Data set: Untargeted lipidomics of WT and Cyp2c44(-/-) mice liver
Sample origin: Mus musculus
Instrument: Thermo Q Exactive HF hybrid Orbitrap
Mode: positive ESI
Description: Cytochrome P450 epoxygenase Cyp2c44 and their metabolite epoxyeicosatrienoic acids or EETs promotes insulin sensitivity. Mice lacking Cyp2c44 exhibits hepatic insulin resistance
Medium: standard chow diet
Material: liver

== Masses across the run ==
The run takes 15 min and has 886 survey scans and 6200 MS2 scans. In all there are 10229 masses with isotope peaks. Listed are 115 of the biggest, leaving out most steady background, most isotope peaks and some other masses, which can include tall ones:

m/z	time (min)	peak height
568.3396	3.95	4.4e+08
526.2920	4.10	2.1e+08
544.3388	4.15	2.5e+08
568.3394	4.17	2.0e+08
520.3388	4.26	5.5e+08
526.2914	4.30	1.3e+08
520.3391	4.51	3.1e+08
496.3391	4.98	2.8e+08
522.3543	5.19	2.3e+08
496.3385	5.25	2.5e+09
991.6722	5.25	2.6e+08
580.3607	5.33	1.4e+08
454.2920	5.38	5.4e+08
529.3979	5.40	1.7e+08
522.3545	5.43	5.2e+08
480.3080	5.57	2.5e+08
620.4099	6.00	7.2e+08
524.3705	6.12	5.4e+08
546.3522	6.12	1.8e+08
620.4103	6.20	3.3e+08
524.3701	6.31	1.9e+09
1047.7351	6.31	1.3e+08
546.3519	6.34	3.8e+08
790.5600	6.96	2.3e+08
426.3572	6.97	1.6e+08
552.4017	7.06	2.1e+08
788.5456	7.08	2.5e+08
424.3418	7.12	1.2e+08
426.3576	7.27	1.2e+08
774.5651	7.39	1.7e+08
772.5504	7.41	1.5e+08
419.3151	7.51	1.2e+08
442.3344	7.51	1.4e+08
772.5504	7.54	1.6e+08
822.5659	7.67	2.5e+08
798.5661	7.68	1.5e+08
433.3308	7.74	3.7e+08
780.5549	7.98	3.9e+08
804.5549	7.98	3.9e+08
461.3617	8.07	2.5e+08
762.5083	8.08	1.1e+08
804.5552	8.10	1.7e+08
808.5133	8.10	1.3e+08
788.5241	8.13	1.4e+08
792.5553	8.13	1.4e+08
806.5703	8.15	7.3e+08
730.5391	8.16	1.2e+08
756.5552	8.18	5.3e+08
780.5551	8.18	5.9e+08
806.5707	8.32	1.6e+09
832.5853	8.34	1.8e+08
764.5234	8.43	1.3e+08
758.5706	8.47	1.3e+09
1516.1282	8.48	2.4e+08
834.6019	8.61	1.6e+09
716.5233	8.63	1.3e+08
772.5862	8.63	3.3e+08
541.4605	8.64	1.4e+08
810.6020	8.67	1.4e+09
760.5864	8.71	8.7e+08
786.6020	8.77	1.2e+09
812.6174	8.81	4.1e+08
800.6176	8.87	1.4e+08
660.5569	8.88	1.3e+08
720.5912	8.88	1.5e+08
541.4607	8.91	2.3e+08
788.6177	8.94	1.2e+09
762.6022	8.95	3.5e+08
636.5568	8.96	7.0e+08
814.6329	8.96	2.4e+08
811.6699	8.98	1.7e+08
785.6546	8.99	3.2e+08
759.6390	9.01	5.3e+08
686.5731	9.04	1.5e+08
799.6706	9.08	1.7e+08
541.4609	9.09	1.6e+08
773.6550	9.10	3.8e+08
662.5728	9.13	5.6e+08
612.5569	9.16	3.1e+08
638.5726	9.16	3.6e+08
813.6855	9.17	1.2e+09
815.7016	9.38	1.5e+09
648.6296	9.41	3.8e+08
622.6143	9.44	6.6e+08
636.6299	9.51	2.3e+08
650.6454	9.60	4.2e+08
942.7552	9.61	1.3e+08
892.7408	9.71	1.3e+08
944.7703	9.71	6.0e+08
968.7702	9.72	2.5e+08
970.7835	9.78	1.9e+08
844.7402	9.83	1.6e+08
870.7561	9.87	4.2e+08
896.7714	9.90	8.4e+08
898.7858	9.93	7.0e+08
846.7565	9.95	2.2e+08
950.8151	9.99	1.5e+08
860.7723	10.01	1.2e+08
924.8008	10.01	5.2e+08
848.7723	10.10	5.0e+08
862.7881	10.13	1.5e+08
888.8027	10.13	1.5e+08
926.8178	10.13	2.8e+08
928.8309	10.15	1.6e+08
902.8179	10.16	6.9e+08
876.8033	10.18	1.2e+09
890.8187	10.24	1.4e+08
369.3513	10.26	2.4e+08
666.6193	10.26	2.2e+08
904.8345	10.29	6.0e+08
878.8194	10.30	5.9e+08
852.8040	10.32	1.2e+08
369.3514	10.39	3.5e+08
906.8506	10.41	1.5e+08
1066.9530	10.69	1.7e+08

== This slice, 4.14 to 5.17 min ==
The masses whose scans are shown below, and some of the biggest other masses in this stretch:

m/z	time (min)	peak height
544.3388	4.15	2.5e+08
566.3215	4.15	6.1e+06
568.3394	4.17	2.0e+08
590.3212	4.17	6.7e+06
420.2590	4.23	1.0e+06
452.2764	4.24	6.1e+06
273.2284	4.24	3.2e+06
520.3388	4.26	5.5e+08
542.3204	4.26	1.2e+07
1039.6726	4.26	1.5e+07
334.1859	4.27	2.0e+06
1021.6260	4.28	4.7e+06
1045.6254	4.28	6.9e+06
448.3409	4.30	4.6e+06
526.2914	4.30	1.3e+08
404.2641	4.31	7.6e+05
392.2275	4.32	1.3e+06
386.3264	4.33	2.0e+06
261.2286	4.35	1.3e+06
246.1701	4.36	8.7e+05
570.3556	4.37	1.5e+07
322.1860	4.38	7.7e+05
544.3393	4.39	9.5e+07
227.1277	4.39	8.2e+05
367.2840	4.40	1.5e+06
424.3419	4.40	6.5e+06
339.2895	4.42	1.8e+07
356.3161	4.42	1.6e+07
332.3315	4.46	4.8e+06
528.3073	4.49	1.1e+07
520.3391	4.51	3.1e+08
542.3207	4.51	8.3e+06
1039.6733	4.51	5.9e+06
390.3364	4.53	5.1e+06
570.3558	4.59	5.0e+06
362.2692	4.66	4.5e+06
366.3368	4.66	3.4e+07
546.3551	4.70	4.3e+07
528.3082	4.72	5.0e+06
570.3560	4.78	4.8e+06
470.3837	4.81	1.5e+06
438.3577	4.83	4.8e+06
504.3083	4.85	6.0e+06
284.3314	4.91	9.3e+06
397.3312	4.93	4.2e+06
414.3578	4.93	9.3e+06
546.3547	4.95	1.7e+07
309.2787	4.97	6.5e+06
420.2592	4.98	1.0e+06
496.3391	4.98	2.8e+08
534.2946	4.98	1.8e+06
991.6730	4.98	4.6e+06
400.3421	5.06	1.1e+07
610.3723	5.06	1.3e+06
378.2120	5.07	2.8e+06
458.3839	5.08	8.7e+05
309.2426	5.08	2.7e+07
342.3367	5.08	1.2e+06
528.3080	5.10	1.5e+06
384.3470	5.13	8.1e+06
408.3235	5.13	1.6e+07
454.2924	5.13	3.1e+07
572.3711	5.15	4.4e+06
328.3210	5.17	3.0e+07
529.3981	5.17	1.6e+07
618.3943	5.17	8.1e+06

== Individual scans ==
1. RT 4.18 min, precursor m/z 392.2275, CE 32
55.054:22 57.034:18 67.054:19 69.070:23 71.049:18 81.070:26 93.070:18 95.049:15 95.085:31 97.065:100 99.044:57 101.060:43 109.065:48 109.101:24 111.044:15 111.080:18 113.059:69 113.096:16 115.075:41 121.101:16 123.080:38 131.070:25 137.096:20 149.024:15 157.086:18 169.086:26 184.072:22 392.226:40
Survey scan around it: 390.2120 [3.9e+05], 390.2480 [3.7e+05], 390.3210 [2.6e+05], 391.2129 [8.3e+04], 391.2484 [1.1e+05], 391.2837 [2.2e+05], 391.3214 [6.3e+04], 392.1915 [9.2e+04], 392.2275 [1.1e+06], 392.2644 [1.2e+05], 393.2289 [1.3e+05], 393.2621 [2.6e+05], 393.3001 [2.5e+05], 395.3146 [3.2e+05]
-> Ion C18H34NO8+, likely [M+NH4]+ of C18H30O8; structure open.
Assigned peaks: 55.054: C4H7+; 57.034: C3H5O+; 67.054: C5H7+; 69.070: C5H9+; 71.049: C4H7O+; 81.070: C6H9+; 93.070: C7H9+; 95.049: C6H7O+; 95.085: C7H11+; 97.065: C6H9O+; 99.044: C5H7O2+; 101.060: C5H9O2+; 109.065: C7H9O+; 109.101: C8H13+; 111.044: C6H7O2+; 111.080: C7H11O+; 113.059: C6H9O2+; 113.096: C7H13O+; 115.075: C6H11O2+; 131.070: C6H11O3+; 137.096: C9H13O+; 149.024: C8H5O3+; 157.086: C8H13O3+; 169.086: C9H13O3+; 392.226: C18H34NO8+ precursor

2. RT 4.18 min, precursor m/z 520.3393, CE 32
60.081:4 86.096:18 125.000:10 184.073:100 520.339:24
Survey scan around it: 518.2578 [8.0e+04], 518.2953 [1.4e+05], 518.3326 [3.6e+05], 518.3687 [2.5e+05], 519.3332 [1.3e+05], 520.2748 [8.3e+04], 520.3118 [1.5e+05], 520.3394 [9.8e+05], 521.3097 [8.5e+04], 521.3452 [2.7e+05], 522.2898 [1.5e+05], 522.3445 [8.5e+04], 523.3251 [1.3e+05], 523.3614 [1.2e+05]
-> [M+H]+ of LPC 18:2, C26H50NO7P (rule-based lipid annotation).
Assigned peaks: 60.081: C3H10N+; 86.096: C5H12N+; 125.000: C2H6O4P+; 184.073: C5H15NO4P+; 520.339: C26H51NO7P+ precursor

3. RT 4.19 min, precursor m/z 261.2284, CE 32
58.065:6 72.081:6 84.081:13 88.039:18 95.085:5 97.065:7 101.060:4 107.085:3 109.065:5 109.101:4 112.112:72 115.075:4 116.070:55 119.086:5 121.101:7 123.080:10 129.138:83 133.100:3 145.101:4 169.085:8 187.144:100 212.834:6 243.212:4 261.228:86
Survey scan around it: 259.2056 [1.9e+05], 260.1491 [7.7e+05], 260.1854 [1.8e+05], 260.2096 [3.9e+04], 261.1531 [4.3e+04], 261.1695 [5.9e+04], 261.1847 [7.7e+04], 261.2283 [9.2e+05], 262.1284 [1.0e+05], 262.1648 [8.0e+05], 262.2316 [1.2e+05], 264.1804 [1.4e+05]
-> Ion C12H29N4O2+, likely [M+H]+ of C12H28N4O2; structure open.
Assigned peaks: 58.065: C3H8N+; 72.081: C4H10N+ (C8H19N3O2 lost); 84.081: C5H10N+ (C7H19N3O2 lost); 88.039: C3H6NO2+ (C9H23N3 lost); 95.085: C7H11+; 97.065: C6H9O+; 101.060: C5H9O2+ (C7H20N4 lost); 109.065: C7H9O+; 109.101: C8H13+; 112.112: C7H14N+ (C5H15N3O2 lost); 115.075: C6H11O2+ (C6H18N4 lost); 116.070: C5H10NO2+ (C7H19N3 lost); 119.086: C9H11+; 129.138: C7H17N2+ (C5H12N2O2 lost); 187.144: C9H19N2O2+ (C3H10N2 lost); 261.228: C12H29N4O2+ precursor
Possible structures for C12H28N4O2 [M+H]+ (probability): COC(=O)NCCCNCCCCNCCCN (in silico) 0.12; NCCCNCCCCNCCCNC(=O)CO (in silico) 0.07; something else 0.81

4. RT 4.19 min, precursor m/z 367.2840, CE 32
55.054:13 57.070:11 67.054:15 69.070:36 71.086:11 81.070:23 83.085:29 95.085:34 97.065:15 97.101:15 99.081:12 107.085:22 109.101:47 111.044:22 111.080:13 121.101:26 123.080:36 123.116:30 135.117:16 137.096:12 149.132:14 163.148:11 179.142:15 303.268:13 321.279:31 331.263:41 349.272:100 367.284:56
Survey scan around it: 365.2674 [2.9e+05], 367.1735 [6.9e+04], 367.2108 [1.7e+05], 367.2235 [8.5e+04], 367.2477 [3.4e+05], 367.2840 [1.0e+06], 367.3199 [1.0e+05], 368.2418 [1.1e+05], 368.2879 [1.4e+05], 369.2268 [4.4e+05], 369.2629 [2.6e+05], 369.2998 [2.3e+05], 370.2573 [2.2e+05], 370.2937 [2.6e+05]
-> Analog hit: bempedoic acid | CC(C)(CCCCCC(O)CCCCCC(C)(C)C(=O)O)C(=O)O | [M+H-2H2O]+ | delta +58.0419 | +C3H6O. That gives C22H39O4+. The formula is firmer than the structure.
Assigned peaks: 55.054: C4H7+; 57.070: C4H9+; 67.054: C5H7+; 69.070: C5H9+; 81.070: C6H9+; 83.085: C6H11+; 95.085: C7H11+; 97.101: C7H13+; 107.085: C8H11+; 109.101: C8H13+; 135.117: C10H15+; 137.096: C9H13O+; 149.132: C11H17+; 163.148: C12H19+; 179.142: C12H19O+ (C10H20O3 lost); 303.268: C21H35O+ (CH2O2 + H2O lost); 321.279: C21H37O2+ (CH2O2 lost); 331.263: C22H35O2+ (2 H2O lost); 349.272: C22H37O3+ (H2O lost); 367.284: C22H39O4+ precursor

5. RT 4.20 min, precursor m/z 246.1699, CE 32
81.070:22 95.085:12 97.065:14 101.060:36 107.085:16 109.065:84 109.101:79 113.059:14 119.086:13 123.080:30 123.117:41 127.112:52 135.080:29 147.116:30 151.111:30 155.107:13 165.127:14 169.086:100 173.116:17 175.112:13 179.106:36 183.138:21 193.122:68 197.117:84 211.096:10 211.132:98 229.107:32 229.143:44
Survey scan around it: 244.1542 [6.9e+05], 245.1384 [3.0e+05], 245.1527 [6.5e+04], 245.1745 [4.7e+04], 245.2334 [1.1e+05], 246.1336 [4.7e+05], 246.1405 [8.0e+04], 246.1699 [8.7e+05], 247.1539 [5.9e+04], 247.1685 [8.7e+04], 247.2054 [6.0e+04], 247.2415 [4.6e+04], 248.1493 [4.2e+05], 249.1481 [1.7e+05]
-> The ion is C12H24NO4+.
Assigned peaks: 81.070: C6H9+ (C6H15NO4 lost); 95.085: C7H11+ (C5H13NO4 lost); 97.065: C6H9O+ (C6H15NO3 lost); 101.060: C5H9O2+ (C7H15NO2 lost); 107.085: C8H11+; 109.065: C7H9O+; 109.101: C8H13+ (C4H11NO4 lost); 113.059: C6H9O2+ (C6H15NO2 lost); 119.086: C9H11+; 127.112: C8H15O+ (C4H9NO3 lost); 135.080: C9H11O+; 147.116: C11H15+; 151.111: C10H15O+; 155.107: C9H15O2+ (C3H9NO2 lost); 165.127: C11H17O+; 169.086: C9H13O3+; 173.116: C9H17O3+ (C3H7NO lost); 175.112: C12H15O+; 179.106: C11H15O2+; 183.138: C11H19O2+ (CH5NO2 lost); 193.122: C12H17O2+ (2 H2O + NH3 lost); 197.117: C11H17O3+; 211.132: C12H19O3+ (H2O + NH3 lost); 229.143: C12H21O4+ (NH3 lost)

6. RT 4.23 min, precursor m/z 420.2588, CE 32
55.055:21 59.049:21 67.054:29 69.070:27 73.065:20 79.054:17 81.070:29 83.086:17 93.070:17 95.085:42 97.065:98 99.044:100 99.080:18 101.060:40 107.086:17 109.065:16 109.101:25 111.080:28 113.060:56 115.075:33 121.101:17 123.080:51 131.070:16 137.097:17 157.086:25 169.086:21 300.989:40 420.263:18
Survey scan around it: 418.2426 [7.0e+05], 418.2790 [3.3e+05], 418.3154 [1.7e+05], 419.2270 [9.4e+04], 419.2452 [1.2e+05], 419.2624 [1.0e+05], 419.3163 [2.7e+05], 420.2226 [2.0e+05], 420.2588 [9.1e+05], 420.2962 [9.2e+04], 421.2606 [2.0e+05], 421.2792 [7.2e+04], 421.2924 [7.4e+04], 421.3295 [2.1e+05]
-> Ion C20H38NO8+, likely [M+NH4]+ of C20H34O8; structure open.
Assigned peaks: 55.055: C4H7+; 59.049: C3H7O+; 67.054: C5H7+; 69.070: C5H9+; 73.065: C4H9O+; 79.054: C6H7+; 81.070: C6H9+; 83.086: C6H11+; 93.070: C7H9+; 95.085: C7H11+; 97.065: C6H9O+; 99.044: C5H7O2+; 99.080: C6H11O+; 101.060: C5H9O2+; 107.086: C8H11+; 109.065: C7H9O+; 109.101: C8H13+; 111.080: C7H11O+; 113.060: C6H9O2+; 115.075: C6H11O2+; 131.070: C6H11O3+; 137.097: C9H13O+; 157.086: C8H13O3+; 169.086: C9H13O3+; 420.263: C20H38NO8+ precursor

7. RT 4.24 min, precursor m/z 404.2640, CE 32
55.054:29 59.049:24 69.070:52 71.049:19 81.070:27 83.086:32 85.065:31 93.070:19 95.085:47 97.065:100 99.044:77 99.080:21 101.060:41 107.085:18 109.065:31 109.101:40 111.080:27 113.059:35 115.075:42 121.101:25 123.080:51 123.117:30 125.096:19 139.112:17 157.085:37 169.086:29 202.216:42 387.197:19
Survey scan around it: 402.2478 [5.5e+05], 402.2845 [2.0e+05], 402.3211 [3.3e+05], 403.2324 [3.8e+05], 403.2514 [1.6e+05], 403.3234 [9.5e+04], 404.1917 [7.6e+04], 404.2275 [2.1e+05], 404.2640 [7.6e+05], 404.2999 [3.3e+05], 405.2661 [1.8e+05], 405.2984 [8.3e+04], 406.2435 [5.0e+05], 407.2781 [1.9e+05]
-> The ion is C20H38NO7+.
Assigned peaks: 55.054: C4H7+; 59.049: C3H7O+; 69.070: C5H9+; 71.049: C4H7O+; 81.070: C6H9+; 83.086: C6H11+; 85.065: C5H9O+; 93.070: C7H9+; 95.085: C7H11+; 97.065: C6H9O+; 99.044: C5H7O2+; 99.080: C6H11O+; 101.060: C5H9O2+; 107.085: C8H11+; 109.065: C7H9O+; 109.101: C8H13+; 111.080: C7H11O+; 113.059: C6H9O2+; 115.075: C6H11O2+; 125.096: C8H13O+; 139.112: C9H15O+; 157.085: C8H13O3+; 169.086: C9H13O3+; 202.216: C12H28NO+

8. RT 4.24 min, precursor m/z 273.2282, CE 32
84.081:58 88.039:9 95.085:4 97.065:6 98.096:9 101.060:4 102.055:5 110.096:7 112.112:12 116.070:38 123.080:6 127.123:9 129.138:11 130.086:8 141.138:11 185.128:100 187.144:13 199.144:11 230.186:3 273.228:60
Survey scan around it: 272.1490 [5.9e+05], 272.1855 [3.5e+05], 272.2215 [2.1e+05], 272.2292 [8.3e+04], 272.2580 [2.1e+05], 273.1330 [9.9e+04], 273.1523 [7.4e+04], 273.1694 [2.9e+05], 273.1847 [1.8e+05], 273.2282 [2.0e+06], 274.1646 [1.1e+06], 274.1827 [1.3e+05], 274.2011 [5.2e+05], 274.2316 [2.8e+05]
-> Ion C13H29N4O2+, likely [M+H]+ of C13H28N4O2; structure open.
Assigned peaks: 84.081: C5H10N+ (C8H19N3O2 lost); 88.039: C3H6NO2+ (C10H23N3 lost); 97.065: C6H9O+ (C7H20N4O lost); 98.096: C6H12N+ (C7H17N3O2 lost); 102.055: C4H8NO2+ (C9H21N3 lost); 110.096: C7H12N+ (C6H17N3O2 lost); 112.112: C7H14N+ (C6H15N3O2 lost); 116.070: C5H10NO2+ (C8H19N3 lost); 127.123: C7H15N2+ (C6H14N2O2 lost); 129.138: C7H17N2+ (C6H12N2O2 lost); 130.086: C6H12NO2+ (C7H17N3 lost); 141.138: C8H17N2+ (C5H12N2O2 lost); 185.128: C9H17N2O2+ (C4H12N2 lost); 187.144: C9H19N2O2+ (C4H10N2 lost); 199.144: C10H19N2O2+ (C3H10N2 lost); 273.228: C13H29N4O2+ precursor

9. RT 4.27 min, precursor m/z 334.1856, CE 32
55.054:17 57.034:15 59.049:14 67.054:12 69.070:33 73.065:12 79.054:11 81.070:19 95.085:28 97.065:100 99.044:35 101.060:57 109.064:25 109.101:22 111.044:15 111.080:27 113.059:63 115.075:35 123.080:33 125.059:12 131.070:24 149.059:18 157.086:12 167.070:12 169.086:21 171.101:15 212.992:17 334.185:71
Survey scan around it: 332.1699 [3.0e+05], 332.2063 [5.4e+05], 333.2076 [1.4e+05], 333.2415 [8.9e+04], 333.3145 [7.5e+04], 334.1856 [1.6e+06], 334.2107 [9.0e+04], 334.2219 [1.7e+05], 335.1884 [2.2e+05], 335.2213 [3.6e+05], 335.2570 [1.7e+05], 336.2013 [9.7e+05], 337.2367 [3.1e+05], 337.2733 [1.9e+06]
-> The ion is C15H28NO7+.
Assigned peaks: 55.054: C4H7+; 57.034: C3H5O+; 59.049: C3H7O+; 67.054: C5H7+; 69.070: C5H9+; 73.065: C4H9O+; 79.054: C6H7+; 81.070: C6H9+; 95.085: C7H11+; 97.065: C6H9O+; 99.044: C5H7O2+; 101.060: C5H9O2+; 109.064: C7H9O+; 109.101: C8H13+; 111.044: C6H7O2+; 111.080: C7H11O+; 113.059: C6H9O2+; 115.075: C6H11O2+; 125.059: C7H9O2+; 131.070: C6H11O3+; 149.059: C9H9O2+; 157.086: C8H13O3+ (C7H15NO4 lost); 167.070: C9H11O3+; 169.086: C9H13O3+ (C6H15NO4 lost); 171.101: C9H15O3+ (C6H13NO4 lost); 334.185: C15H28NO7+ precursor

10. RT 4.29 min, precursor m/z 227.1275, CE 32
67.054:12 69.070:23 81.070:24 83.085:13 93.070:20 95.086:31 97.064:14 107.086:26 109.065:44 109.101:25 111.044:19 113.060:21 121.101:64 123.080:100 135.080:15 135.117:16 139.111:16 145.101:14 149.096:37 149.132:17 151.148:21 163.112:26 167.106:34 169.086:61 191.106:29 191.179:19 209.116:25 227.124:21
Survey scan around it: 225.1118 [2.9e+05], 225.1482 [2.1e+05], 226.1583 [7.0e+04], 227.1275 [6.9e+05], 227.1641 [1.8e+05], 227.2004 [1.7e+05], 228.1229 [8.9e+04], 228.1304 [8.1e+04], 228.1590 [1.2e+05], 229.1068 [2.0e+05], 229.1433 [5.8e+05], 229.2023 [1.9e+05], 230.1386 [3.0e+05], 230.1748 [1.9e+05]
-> The ion is C12H19O4+.
Assigned peaks: 67.054: C5H7+ (C7H12O4 lost); 69.070: C5H9+ (C7H10O4 lost); 81.070: C6H9+ (C6H10O4 lost); 83.085: C6H11+ (C6H8O4 lost); 93.070: C7H9+ (C5H10O4 lost); 95.086: C7H11+ (C5H8O4 lost); 97.064: C6H9O+ (C6H10O3 lost); 107.086: C8H11+ (C4H8O4 lost); 109.065: C7H9O+ (C5H10O3 lost); 109.101: C8H13+ (C4H6O4 lost); 111.044: C6H7O2+ (C6H12O2 lost); 113.060: C6H9O2+ (C6H10O2 lost); 135.080: C9H11O+ (C3H8O3 lost); 135.117: C10H15+ (C2H4O4 lost); 139.111: C9H15O+ (C3H4O3 lost); 145.101: C11H13+; 149.096: C10H13O+ (C2H6O3 lost); 149.132: C11H17+ (CH2O4 lost); 163.112: C11H15O+ (CH2O2 + H2O lost); 167.106: C10H15O2+ (C2H4O2 lost); 169.086: C9H13O3+ (C3H6O lost); 191.106: C12H15O2+ (2 H2O lost); 209.116: C12H17O3+ (H2O lost)

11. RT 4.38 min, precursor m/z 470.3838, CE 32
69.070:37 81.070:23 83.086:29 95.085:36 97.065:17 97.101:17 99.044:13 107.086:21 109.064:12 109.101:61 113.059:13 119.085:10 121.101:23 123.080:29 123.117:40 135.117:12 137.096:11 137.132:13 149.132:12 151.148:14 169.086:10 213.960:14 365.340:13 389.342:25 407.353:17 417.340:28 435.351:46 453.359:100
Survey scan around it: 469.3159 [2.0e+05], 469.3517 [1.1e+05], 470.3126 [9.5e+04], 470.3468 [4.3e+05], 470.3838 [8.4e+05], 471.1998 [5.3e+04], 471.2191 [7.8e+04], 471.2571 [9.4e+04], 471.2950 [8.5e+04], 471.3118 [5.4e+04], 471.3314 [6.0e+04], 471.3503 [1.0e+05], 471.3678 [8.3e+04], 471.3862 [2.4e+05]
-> Ion C27H52NO5+, likely [M+NH4]+ of C27H48O5; structure open.
Assigned peaks: 69.070: C5H9+; 81.070: C6H9+; 83.086: C6H11+; 95.085: C7H11+; 97.065: C6H9O+; 97.101: C7H13+; 99.044: C5H7O2+; 107.086: C8H11+; 109.064: C7H9O+; 109.101: C8H13+; 113.059: C6H9O2+; 119.085: C9H11+; 135.117: C10H15+; 137.096: C9H13O+; 137.132: C10H17+; 149.132: C11H17+; 151.148: C11H19+; 169.086: C9H13O3+; 365.340: C24H45O2+ (C3H7NO3 lost); 389.342: C26H45O2+; 407.353: C26H47O3+ (CH5NO2 lost); 453.359: C27H49O5+ (NH3 lost)

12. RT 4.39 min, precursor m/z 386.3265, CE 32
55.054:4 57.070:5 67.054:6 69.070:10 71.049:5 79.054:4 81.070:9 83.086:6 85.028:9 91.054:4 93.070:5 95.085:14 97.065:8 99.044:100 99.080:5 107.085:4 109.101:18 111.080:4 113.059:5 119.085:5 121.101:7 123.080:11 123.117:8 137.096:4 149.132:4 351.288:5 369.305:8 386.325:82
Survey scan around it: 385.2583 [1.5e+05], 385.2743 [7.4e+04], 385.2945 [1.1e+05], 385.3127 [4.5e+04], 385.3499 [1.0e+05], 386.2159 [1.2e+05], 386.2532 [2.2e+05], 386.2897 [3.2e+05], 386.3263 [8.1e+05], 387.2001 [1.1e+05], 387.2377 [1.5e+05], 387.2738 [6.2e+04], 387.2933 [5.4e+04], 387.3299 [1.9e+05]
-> Ion C22H44NO4+, likely [M+NH4]+ of C22H40O4; structure open.
Assigned peaks: 55.054: C4H7+; 57.070: C4H9+; 67.054: C5H7+; 69.070: C5H9+; 71.049: C4H7O+; 81.070: C6H9+; 83.086: C6H11+; 85.028: C4H5O2+; 93.070: C7H9+; 95.085: C7H11+; 97.065: C6H9O+; 99.044: C5H7O2+; 99.080: C6H11O+; 107.085: C8H11+; 109.101: C8H13+; 111.080: C7H11O+; 113.059: C6H9O2+; 119.085: C9H11+; 149.132: C11H17+; 351.288: C22H39O3+ (H2O + NH3 lost); 386.325: C22H44NO4+ precursor

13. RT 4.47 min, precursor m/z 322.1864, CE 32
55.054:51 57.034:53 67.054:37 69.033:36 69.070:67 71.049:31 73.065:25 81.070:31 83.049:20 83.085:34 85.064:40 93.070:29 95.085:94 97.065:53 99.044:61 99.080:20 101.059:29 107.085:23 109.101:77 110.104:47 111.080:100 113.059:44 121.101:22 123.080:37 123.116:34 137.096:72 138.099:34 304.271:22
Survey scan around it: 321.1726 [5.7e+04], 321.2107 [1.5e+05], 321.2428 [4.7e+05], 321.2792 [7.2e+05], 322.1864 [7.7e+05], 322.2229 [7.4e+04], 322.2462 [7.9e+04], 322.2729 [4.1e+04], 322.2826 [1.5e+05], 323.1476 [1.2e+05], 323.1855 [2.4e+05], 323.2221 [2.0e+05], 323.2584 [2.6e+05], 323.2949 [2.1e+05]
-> Ion C14H28NO7+, likely [M+NH4]+ of C14H24O7; structure open.
Assigned peaks: 55.054: C4H7+; 57.034: C3H5O+; 67.054: C5H7+; 69.033: C4H5O+; 69.070: C5H9+; 71.049: C4H7O+; 73.065: C4H9O+; 81.070: C6H9+; 83.049: C5H7O+; 83.085: C6H11+; 85.064: C5H9O+; 93.070: C7H9+; 95.085: C7H11+; 97.065: C6H9O+; 99.044: C5H7O2+; 99.080: C6H11O+; 101.059: C5H9O2+; 107.085: C8H11+; 109.101: C8H13+; 111.080: C7H11O+; 113.059: C6H9O2+; 137.096: C9H13O+

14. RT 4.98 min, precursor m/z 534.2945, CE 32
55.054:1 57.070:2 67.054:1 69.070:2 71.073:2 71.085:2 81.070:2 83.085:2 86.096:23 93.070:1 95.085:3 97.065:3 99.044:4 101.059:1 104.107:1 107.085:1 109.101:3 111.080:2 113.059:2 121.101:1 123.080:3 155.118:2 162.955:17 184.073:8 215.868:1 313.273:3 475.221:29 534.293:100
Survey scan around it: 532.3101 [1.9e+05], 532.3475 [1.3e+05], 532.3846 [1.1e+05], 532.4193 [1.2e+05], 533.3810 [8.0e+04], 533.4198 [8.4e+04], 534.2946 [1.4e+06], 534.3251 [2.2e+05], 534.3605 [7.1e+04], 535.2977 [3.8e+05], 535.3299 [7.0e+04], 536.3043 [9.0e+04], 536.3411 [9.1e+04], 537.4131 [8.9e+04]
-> Ion C24H50KNO7P+, likely [M+K]+ of C24H50NO7P; structure open. Class: Glycerophospholipids. A better scan would help confirm this.
Assigned peaks: 55.054: C4H7+; 57.070: C4H9+; 67.054: C5H7+; 69.070: C5H9+; 71.085: C5H11+; 81.070: C6H9+; 83.085: C6H11+; 86.096: C5H12N+; 93.070: C7H9+; 95.085: C7H11+; 97.065: C6H9O+; 99.044: C5H7O2+; 101.059: C5H9O2+; 104.107: C5H14NO+; 107.085: C8H11+; 109.101: C8H13+; 111.080: C7H11O+; 113.059: C6H9O2+; 162.955: C2H5KO4P+; 313.273: C19H37O3+; 475.221: C21H41KO7P+ (C3H9N lost); 534.293: C24H50KNO7P+ precursor

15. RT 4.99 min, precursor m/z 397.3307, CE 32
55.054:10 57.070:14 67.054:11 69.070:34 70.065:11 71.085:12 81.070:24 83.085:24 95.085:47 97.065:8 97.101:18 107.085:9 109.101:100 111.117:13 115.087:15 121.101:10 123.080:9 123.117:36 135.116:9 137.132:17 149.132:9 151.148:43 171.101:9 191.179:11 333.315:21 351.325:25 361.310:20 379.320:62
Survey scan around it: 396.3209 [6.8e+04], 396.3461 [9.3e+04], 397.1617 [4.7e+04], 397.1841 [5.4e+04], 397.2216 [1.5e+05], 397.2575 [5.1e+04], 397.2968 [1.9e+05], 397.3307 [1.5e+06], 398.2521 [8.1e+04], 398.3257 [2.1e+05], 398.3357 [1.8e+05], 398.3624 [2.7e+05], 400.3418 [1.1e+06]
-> Mass differences fit H2O to 379.320, 2 H2O to 361.310, CH2O2 to 351.325, CH2O2 + H2O to 333.315. Small ions: 151.148 C11H19+, 149.132 C11H17+, 137.132 C10H17+, 135.116 C10H15+, 115.087 C5H11N2O+, 111.117 C8H15+, 109.101 C8H13+, 107.085 C8H11+, 97.101 C7H13+, 95.085 C7H11+, 83.085 C6H11+, 81.070 C6H9+, 71.085 C5H11+, 70.065 C4H8N+, 69.070 C5H9+, 67.054 C5H7+, 57.070 C4H9+, 55.054 C4H7+. No formula scored well. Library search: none.

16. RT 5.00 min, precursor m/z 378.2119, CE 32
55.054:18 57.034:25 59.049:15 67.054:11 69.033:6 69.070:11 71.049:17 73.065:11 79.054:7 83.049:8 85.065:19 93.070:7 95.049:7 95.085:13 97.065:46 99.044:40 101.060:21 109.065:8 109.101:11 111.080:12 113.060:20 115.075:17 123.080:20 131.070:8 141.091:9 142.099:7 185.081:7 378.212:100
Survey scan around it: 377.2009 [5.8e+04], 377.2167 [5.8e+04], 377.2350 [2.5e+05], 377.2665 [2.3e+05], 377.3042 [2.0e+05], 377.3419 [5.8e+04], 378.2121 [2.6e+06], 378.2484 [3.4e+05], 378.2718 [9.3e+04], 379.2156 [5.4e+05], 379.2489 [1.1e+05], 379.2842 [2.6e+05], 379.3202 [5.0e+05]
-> Ion C17H32NO8+, likely [M+NH4]+ of C17H28O8; structure open. A better scan would help confirm this.
Assigned peaks: 55.054: C4H7+; 57.034: C3H5O+; 59.049: C3H7O+; 67.054: C5H7+; 69.033: C4H5O+; 69.070: C5H9+; 71.049: C4H7O+; 73.065: C4H9O+; 79.054: C6H7+; 83.049: C5H7O+; 85.065: C5H9O+; 93.070: C7H9+; 95.049: C6H7O+; 95.085: C7H11+; 97.065: C6H9O+; 99.044: C5H7O2+; 101.060: C5H9O2+; 109.065: C7H9O+; 109.101: C8H13+; 111.080: C7H11O+; 113.060: C6H9O2+; 115.075: C6H11O2+; 131.070: C6H11O3+; 141.091: C8H13O2+; 185.081: C9H13O4+ (C8H19NO4 lost); 378.212: C17H32NO8+ precursor
Possible structures for C17H28O8 [M+NH4]+ (probability): C(OCC(COCC1CO1)(COCC1CO1)COCC1CO1)C1CO1 0.16; something else 0.84

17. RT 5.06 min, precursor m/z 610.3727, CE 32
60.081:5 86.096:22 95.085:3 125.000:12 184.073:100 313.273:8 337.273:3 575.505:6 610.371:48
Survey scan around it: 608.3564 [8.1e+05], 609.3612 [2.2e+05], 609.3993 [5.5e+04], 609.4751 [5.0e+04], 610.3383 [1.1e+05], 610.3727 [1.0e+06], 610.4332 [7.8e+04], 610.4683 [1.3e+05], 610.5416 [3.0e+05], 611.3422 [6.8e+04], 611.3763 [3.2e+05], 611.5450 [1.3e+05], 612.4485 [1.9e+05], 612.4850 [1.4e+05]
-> A weak lead: PC 21:1;O2, C29H56NO10P, [M+H]+.
Assigned peaks: 60.081: C3H10N+; 86.096: C5H12N+; 125.000: C2H6O4P+; 184.073: C5H15NO4P+; 313.273: C19H37O3+; 610.371: C29H57NO10P+ precursor

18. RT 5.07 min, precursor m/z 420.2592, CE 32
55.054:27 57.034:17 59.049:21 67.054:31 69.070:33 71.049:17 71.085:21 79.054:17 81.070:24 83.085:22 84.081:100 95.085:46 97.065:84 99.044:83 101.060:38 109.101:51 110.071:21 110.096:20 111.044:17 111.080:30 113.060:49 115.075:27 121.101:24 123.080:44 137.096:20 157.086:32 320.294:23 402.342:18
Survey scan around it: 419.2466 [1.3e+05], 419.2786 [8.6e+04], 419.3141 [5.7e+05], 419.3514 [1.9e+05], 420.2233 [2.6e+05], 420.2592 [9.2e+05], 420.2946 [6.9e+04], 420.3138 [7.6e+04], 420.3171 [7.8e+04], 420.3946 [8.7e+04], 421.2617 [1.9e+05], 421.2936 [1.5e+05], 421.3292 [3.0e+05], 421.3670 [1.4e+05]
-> Tentative composition C20H38NO8+.
Assigned peaks: 55.054: C4H7+; 57.034: C3H5O+; 59.049: C3H7O+; 67.054: C5H7+; 69.070: C5H9+; 71.049: C4H7O+; 71.085: C5H11+; 79.054: C6H7+; 81.070: C6H9+; 83.085: C6H11+; 95.085: C7H11+; 97.065: C6H9O+; 99.044: C5H7O2+; 101.060: C5H9O2+; 109.101: C8H13+; 111.044: C6H7O2+; 111.080: C7H11O+; 113.060: C6H9O2+; 115.075: C6H11O2+; 137.096: C9H13O+; 157.086: C8H13O3+

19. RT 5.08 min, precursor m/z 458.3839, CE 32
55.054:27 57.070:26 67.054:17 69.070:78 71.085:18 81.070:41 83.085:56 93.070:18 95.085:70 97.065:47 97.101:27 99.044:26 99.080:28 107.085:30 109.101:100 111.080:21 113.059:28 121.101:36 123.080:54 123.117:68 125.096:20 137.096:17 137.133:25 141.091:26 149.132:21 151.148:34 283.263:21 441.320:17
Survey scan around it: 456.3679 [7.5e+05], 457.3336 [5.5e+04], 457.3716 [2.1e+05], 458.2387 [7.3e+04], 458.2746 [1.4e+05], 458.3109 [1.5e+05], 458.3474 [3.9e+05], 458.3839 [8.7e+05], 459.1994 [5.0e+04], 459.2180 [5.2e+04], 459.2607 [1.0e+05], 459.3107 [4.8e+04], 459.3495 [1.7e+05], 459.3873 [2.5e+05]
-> Ion C26H52NO5+, likely [M+NH4]+ of C26H48O5; structure open.
Assigned peaks: 55.054: C4H7+; 57.070: C4H9+; 67.054: C5H7+; 69.070: C5H9+; 71.085: C5H11+; 81.070: C6H9+; 83.085: C6H11+; 93.070: C7H9+; 95.085: C7H11+; 97.065: C6H9O+; 97.101: C7H13+; 99.044: C5H7O2+; 99.080: C6H11O+; 107.085: C8H11+; 109.101: C8H13+; 111.080: C7H11O+; 113.059: C6H9O2+; 125.096: C8H13O+; 137.096: C9H13O+; 137.133: C10H17+; 141.091: C8H13O2+; 149.132: C11H17+; 151.148: C11H19+; 283.263: C18H35O2+ (C8H17NO3 lost)

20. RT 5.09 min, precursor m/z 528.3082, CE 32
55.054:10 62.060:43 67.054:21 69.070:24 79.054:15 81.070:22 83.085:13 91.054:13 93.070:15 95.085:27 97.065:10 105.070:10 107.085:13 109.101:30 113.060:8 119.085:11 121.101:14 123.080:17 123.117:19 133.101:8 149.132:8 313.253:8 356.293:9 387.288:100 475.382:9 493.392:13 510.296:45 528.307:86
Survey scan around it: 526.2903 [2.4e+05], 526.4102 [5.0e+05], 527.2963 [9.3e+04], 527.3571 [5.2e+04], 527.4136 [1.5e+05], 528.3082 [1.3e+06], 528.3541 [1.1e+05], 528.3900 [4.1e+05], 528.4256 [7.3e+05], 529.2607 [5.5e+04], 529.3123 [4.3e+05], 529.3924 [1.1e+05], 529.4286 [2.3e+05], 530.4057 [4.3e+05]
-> Tentative composition C27H47NO7P+. The spectrum may be mixed.
Assigned peaks: 55.054: C4H7+; 62.060: C2H8NO+; 67.054: C5H7+; 69.070: C5H9+; 79.054: C6H7+; 81.070: C6H9+; 83.085: C6H11+; 91.054: C7H7+; 93.070: C7H9+; 95.085: C7H11+; 97.065: C6H9O+; 105.070: C8H9+; 107.085: C8H11+; 109.101: C8H13+; 113.060: C6H9O2+; 119.085: C9H11+; 133.101: C10H13+; 149.132: C11H17+; 313.253: C22H33O+; 356.293: C24H38NO+ (C3H9O6P lost); 387.288: C25H39O3+ (C2H8NO4P lost); 510.296: C27H45NO6P+ (H2O lost); 528.307: C27H47NO7P+ precursor

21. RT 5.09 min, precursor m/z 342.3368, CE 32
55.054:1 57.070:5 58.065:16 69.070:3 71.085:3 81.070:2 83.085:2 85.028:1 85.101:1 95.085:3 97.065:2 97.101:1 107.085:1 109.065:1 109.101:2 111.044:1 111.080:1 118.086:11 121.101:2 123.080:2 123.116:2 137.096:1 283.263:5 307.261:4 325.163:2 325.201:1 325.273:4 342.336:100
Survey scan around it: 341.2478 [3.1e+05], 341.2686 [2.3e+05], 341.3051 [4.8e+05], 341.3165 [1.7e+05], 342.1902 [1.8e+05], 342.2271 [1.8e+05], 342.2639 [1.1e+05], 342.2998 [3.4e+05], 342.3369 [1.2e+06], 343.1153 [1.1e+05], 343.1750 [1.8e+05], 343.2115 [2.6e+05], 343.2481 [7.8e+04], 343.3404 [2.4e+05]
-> Ion C21H44NO2+, likely [M]+ of C21H44NO2; structure open.
Assigned peaks: 55.054: C4H7+; 57.070: C4H9+; 58.065: C3H8N+; 69.070: C5H9+; 71.085: C5H11+; 81.070: C6H9+; 83.085: C6H11+; 85.028: C4H5O2+; 85.101: C6H13+; 95.085: C7H11+; 97.065: C6H9O+; 97.101: C7H13+; 107.085: C8H11+; 109.065: C7H9O+; 109.101: C8H13+; 111.080: C7H11O+; 118.086: C5H12NO2+; 137.096: C9H13O+; 283.263: C18H35O2+ (C3H9N lost); 342.336: C21H44NO2+ precursor

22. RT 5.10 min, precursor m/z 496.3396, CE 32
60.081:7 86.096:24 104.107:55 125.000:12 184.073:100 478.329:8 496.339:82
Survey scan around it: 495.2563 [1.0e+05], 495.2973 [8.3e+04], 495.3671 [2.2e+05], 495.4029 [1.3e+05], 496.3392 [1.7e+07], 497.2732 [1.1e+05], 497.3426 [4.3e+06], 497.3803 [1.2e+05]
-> Elutes with scan 14, and together they fit one molecule, C24H50NO7P, as [M+K]+ there and [M+H]+ here. [M+H]+ of LPC 16:0, C24H50NO7P (rule-based lipid annotation).
Assigned peaks: 60.081: C3H10N+; 86.096: C5H12N+; 104.107: C5H14NO+; 125.000: C2H6O4P+; 184.073: C5H15NO4P+; 478.329: C24H49NO6P+ (H2O lost); 496.339: C24H51NO7P+ precursor

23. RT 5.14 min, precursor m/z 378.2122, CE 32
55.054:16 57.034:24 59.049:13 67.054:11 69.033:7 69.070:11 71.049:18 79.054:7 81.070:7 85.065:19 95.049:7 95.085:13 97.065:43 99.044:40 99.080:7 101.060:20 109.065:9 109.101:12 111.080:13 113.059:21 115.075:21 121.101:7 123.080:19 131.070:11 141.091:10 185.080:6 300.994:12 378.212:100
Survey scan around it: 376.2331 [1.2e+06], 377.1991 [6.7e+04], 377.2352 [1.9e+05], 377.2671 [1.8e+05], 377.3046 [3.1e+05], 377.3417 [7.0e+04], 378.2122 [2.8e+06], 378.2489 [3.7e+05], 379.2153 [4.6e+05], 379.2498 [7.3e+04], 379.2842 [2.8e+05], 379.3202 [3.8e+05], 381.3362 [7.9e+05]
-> Ion C17H32NO8+, likely [M+NH4]+ of C17H28O8; structure open.
Assigned peaks: 55.054: C4H7+; 57.034: C3H5O+; 59.049: C3H7O+; 67.054: C5H7+; 69.033: C4H5O+; 69.070: C5H9+; 71.049: C4H7O+; 79.054: C6H7+; 81.070: C6H9+; 85.065: C5H9O+; 95.049: C6H7O+; 95.085: C7H11+; 97.065: C6H9O+; 99.044: C5H7O2+; 99.080: C6H11O+; 101.060: C5H9O2+; 109.065: C7H9O+; 109.101: C8H13+; 111.080: C7H11O+; 113.059: C6H9O2+; 115.075: C6H11O2+; 131.070: C6H11O3+; 141.091: C8H13O2+; 185.080: C9H13O4+ (C8H19NO4 lost); 378.212: C17H32NO8+ precursor
Possible structures for C17H28O8 [M+NH4]+ (probability): C(OCC(COCC1CO1)(COCC1CO1)COCC1CO1)C1CO1 0.11; something else 0.89

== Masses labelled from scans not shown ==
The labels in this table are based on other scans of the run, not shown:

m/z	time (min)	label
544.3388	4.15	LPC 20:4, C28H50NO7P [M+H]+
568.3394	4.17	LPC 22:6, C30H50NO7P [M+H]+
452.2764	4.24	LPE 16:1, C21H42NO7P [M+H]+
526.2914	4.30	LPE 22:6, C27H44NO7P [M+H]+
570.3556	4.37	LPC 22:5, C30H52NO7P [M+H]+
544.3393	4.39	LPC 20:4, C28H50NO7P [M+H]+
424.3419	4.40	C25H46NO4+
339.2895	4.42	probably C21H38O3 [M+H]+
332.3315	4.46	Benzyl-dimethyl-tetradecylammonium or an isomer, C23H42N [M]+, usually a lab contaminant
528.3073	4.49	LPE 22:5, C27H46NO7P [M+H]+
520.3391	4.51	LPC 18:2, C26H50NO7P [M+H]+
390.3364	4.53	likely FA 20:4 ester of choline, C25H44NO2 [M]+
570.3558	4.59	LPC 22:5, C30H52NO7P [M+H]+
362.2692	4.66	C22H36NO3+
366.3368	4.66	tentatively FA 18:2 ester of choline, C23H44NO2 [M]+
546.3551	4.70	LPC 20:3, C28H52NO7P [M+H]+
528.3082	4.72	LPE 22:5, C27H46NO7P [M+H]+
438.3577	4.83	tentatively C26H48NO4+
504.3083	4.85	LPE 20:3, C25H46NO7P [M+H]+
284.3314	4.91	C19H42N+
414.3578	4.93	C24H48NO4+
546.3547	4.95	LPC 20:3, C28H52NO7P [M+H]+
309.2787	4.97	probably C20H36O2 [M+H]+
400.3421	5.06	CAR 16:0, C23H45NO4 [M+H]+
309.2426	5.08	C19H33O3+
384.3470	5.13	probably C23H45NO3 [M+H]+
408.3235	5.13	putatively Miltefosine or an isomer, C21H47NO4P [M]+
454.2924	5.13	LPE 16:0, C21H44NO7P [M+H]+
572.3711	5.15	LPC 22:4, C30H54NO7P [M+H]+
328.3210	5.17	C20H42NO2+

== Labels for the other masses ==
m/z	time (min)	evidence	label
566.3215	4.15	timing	probably [M+Na]+ of the molecule that gives 544.3388 (LPC 20:4)
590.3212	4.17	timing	probably [M+Na]+ of the molecule that gives 568.3394 (LPC 22:6)
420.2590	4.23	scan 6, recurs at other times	probably C20H34O8 [M+NH4]+ (perhaps background, or a peak's tail)
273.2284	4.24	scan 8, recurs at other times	probably C13H28N4O2 [M+H]+ (perhaps background, or a peak's tail)
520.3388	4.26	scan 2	LPC 18:2, C26H50NO7P [M+H]+
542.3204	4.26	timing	probably [M+Na]+ of the molecule that gives 520.3388 (LPC 18:2)
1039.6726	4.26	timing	probably [2M+H]+ of the molecule that gives 520.3388 (LPC 18:2)
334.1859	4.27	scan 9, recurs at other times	C15H28NO7+ (perhaps background, or a peak's tail)
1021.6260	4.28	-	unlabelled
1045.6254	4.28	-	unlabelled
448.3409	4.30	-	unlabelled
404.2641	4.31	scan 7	C20H38NO7+
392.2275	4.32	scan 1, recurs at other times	probably C18H30O8 [M+NH4]+ (perhaps background, or a peak's tail)
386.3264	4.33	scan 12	probably C22H40O4 [M+NH4]+
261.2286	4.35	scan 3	probably C12H28N4O2 [M+H]+
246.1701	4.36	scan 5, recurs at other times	C12H24NO4+ (perhaps background, or a peak's tail)
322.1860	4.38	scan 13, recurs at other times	probably C14H24O7 [M+NH4]+ (perhaps background, or a peak's tail)
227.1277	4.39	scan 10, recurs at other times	C12H19O4+ (perhaps background, or a peak's tail)
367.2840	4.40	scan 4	C22H39O4+
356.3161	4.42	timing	probably [M+NH4]+ of the molecule that gives 339.2895 (C21H38O3)
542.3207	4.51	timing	probably [M+Na]+ of the molecule that gives 520.3391 (LPC 18:2)
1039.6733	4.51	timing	probably [2M+H]+ of the molecule that gives 520.3391 (LPC 18:2)
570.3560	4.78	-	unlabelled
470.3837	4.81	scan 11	probably C27H48O5 [M+NH4]+
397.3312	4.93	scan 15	unlabelled
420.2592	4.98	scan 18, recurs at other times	tentatively C20H38NO8+ (perhaps background, or a peak's tail)
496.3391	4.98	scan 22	LPC 16:0, C24H50NO7P [M+H]+
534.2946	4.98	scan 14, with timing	probably [M+K]+ of the molecule that gives 496.3391 (LPC 16:0)
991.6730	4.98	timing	probably [2M+H]+ of the molecule that gives 496.3391 (LPC 16:0)
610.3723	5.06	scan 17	tentatively PC 21:1;O2, C29H56NO10P [M+H]+
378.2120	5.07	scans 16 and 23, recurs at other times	probably C17H28O8 [M+NH4]+ (perhaps background, or a peak's tail)
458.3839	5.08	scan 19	probably C26H48O5 [M+NH4]+
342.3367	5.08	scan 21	probably C21H44NO2 [M]+
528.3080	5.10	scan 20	tentatively C27H47NO7P+ (the spectrum may be mixed)
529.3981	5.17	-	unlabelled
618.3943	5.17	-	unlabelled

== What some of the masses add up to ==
- At 4.15 min, 2 masses probably come from one molecule, LPC 20:4 (C28H50NO7P): 544.3388 [M+H]+ and 566.3215 [M+Na]+.
- At 4.17 min, 2 masses probably come from one molecule, LPC 22:6 (C30H50NO7P): 568.3394 [M+H]+ and 590.3212 [M+Na]+.
- At 4.26 min, 3 masses probably come from one molecule, LPC 18:2 (C26H50NO7P): 520.3388 [M+H]+, 542.3204 [M+Na]+ and 1039.6726 [2M+H]+.
- At 4.42 min, 2 masses probably come from one molecule, C21H38O3: 339.2895 [M+H]+ and 356.3161 [M+NH4]+.
- At 4.51 min, 3 masses probably come from one molecule, LPC 18:2 (C26H50NO7P): 520.3391 [M+H]+, 542.3207 [M+Na]+ and 1039.6733 [2M+H]+.
- At 4.98 min, 3 masses probably come from one molecule, LPC 16:0 (C24H50NO7P): 496.3391 [M+H]+, 534.2946 [M+K]+ and 991.6730 [2M+H]+.